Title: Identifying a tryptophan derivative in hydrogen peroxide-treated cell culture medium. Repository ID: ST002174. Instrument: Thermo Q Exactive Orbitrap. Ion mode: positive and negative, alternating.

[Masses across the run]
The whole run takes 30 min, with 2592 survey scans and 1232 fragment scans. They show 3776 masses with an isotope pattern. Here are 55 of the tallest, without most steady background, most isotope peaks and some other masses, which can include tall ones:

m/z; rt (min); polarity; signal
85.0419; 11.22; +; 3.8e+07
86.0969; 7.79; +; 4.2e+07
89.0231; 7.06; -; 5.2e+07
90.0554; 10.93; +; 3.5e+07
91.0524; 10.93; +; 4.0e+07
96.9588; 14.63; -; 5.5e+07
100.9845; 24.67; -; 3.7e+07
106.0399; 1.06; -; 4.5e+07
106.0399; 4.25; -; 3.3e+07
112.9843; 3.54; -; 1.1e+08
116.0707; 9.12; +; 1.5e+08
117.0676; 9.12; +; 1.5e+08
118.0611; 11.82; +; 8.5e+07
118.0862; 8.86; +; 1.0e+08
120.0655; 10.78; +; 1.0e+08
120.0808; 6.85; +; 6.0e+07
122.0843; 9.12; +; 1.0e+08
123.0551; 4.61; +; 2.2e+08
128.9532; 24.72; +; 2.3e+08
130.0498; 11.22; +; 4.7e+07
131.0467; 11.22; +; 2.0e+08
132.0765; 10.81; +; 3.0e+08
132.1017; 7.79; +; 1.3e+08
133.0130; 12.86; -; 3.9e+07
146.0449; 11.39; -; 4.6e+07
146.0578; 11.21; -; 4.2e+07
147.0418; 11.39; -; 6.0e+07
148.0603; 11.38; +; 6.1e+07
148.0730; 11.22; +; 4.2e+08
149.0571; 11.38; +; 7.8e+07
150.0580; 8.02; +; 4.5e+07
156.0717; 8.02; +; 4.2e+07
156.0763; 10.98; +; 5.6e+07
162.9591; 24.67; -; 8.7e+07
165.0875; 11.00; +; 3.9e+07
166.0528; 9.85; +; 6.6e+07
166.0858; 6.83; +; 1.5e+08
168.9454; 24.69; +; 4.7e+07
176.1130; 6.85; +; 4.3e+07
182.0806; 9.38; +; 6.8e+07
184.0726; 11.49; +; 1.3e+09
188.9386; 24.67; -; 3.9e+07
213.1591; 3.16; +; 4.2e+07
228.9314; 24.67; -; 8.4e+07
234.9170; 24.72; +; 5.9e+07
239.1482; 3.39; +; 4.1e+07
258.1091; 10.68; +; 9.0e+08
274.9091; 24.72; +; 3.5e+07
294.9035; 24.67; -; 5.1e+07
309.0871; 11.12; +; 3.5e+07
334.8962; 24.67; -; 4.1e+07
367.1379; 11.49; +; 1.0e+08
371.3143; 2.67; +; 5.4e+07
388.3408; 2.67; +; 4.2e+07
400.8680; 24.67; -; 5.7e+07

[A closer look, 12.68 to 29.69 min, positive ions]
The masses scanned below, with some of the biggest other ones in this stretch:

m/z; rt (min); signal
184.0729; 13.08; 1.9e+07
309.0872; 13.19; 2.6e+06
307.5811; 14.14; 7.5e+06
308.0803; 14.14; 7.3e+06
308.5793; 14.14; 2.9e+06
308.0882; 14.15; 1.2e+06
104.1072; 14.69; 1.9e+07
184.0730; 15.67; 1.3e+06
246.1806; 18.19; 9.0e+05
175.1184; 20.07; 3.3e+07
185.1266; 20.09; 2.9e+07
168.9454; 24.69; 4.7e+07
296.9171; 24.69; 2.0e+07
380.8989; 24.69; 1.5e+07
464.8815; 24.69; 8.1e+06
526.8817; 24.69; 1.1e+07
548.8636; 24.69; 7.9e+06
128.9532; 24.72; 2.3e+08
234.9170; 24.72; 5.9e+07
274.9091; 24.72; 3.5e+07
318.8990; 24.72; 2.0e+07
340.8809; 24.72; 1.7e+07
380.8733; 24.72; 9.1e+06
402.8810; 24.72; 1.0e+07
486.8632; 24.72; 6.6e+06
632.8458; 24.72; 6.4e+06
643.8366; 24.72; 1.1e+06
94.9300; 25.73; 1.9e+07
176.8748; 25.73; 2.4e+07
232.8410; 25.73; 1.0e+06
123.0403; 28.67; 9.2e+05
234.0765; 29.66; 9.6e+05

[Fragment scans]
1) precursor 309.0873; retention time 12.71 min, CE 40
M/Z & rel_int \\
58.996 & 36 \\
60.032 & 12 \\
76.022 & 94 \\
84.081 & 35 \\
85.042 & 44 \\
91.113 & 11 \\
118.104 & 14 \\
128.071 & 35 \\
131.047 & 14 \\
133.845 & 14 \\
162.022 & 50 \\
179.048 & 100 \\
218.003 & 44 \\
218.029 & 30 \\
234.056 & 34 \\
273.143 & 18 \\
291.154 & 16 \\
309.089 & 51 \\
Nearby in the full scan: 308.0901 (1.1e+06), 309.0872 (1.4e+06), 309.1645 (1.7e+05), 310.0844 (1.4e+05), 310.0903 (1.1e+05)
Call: Mass differences fit C2H5NO2 to 234.056.

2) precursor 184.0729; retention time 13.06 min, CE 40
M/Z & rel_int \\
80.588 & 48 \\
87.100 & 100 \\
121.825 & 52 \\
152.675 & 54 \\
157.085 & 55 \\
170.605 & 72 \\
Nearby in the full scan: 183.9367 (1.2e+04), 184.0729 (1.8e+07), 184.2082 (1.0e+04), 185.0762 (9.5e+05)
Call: Composition C5H15NO4P+; not identified further. A better scan would help confirm this. Much of the strong signal is not assigned to this ion.

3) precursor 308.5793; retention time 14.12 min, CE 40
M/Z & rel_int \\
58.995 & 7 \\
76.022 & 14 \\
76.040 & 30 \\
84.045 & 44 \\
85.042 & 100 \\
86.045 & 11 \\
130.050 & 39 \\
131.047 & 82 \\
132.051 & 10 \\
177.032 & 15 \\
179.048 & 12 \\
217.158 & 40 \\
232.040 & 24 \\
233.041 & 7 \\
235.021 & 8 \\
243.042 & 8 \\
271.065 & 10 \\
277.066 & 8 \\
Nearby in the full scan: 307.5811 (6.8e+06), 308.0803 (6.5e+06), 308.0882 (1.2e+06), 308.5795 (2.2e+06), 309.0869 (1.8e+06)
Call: No annotation. The spectrum may be mixed.

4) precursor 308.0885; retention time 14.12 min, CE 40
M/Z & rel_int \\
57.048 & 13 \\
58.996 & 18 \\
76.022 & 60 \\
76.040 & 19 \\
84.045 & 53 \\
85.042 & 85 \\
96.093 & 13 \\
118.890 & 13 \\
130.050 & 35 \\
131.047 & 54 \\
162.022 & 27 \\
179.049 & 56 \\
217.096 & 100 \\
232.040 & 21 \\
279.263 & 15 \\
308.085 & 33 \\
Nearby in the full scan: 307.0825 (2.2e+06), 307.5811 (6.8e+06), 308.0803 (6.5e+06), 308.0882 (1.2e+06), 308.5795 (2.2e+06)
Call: No confident match or formula. The spectrum may be mixed.

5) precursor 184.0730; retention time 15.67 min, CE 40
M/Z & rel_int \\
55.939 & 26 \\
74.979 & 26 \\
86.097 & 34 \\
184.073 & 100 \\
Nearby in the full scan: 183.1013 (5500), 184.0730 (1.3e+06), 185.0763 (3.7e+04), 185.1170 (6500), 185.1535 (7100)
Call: Tentative composition C5H15NO4P+.

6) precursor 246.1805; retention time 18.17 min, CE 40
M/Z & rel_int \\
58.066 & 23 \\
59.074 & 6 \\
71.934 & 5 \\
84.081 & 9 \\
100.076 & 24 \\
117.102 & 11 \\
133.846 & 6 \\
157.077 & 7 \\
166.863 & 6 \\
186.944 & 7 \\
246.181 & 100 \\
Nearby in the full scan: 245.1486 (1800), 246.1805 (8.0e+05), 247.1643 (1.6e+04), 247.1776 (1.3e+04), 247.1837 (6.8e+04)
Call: [M]+ of C11H24N3O3; best candidate, uncertain: C[N+](C)(C)CC(=O)NCCCCC(N)C(=O)O. (p = 0.58).
Assigned peaks:
- 58.066: C3H8N+ (loss of C8H16N2O3)
- 84.081: C5H10N+ (loss of C6H14N2O3)
- 100.076: C5H10NO+ (loss of C6H14N2O2)
- 117.102: C5H13N2O+ (loss of C6H11NO2)
- 246.181: C11H24N3O3+ (precursor)
Ranked candidates for C11H24N3O3 [M]+:
- C[N+](C)(C)CC(=O)NCCCCC(N)C(=O)O (0.58)
- C[N+](C)(C)CC(=O)NC(CCCCN)C(=O)O (in silico) (0.05)
- none of these (0.37)

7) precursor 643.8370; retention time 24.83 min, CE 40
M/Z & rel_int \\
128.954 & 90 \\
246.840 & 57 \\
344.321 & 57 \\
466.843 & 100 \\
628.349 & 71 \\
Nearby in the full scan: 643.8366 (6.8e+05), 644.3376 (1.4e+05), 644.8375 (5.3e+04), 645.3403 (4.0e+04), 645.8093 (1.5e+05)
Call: Likely inorganic or metal-containing ion. (p = 0.65)

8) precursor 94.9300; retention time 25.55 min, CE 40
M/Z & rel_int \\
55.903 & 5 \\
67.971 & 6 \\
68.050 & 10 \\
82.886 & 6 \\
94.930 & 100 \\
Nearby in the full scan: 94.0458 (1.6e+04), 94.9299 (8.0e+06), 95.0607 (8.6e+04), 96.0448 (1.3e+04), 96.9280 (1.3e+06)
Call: Likely inorganic or metal-containing ion. (p = 0.65)

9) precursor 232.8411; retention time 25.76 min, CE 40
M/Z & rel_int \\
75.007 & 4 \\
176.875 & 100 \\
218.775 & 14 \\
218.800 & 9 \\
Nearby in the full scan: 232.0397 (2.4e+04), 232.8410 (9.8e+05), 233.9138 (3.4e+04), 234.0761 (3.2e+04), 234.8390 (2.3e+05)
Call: Likely inorganic or metal-containing ion. (p = 0.65)

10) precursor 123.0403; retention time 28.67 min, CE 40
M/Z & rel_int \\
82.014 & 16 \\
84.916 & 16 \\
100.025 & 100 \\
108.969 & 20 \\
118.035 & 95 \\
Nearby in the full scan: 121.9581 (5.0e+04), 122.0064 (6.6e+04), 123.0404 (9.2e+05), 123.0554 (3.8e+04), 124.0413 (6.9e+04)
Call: Reads as magnesium adduct ion (MgC4H7N2O+). A better scan would help confirm this. (p = 0.88)

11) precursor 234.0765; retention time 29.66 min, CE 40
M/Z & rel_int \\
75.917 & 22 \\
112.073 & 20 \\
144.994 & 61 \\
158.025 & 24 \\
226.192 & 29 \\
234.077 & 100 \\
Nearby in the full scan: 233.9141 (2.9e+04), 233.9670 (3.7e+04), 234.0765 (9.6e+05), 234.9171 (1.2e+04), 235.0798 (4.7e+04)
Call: Tentative composition C7H17NNaO4S+. (p = 0.72). Class: Organic sulfonic acids and derivatives.
Assigned peaks:
- 112.073: C4H11NNaO+ (loss of C3H6O3S)
- 144.994: C3H6NaO3S+ (loss of C4H11NO)
- 158.025: C4H9NNaO2S+ (loss of C3H8O2)
- 234.077: C7H17NNaO4S+ (precursor)
Ranked candidates for C7H17NO4S [M+Na]+:
- C[N+](C)(CCO)CCCS(=O)(=O)[O-] (0.23)
- none of these (0.77)

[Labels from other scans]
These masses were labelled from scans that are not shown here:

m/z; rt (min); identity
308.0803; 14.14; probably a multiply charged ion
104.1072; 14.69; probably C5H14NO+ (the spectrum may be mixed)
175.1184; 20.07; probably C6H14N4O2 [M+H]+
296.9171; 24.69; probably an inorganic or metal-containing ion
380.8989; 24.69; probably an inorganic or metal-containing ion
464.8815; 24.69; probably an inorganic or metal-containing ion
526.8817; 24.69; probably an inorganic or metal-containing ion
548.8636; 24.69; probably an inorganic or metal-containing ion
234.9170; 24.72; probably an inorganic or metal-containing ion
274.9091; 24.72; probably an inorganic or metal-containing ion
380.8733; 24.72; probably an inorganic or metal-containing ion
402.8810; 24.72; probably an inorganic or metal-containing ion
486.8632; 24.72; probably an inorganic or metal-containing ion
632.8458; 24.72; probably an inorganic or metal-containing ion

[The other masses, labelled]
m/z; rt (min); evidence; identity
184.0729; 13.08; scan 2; probably C5H15NO4P+ (the spectrum may be mixed)
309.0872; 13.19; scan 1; unassigned
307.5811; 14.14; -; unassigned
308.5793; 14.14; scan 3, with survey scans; probably an isotope peak of 308.0803
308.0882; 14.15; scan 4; unassigned
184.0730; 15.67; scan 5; tentatively C5H15NO4P+
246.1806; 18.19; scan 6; tentatively C[N+](C)(C)CC(=O)NCCCCC(N)C(=O)O, C11H24N3O3 [M]+
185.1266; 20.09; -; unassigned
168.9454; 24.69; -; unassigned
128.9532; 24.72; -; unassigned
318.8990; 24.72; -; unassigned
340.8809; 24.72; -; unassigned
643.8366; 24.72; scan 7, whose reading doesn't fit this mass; unassigned
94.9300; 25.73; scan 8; probably an inorganic or metal-containing ion
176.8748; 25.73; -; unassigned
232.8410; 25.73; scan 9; probably an inorganic or metal-containing ion
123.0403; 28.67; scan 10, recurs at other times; probably a magnesium adduct ion (perhaps background, or a peak's tail)
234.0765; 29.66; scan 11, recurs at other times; tentatively C7H17NNaO4S+ (perhaps background, or a peak's tail)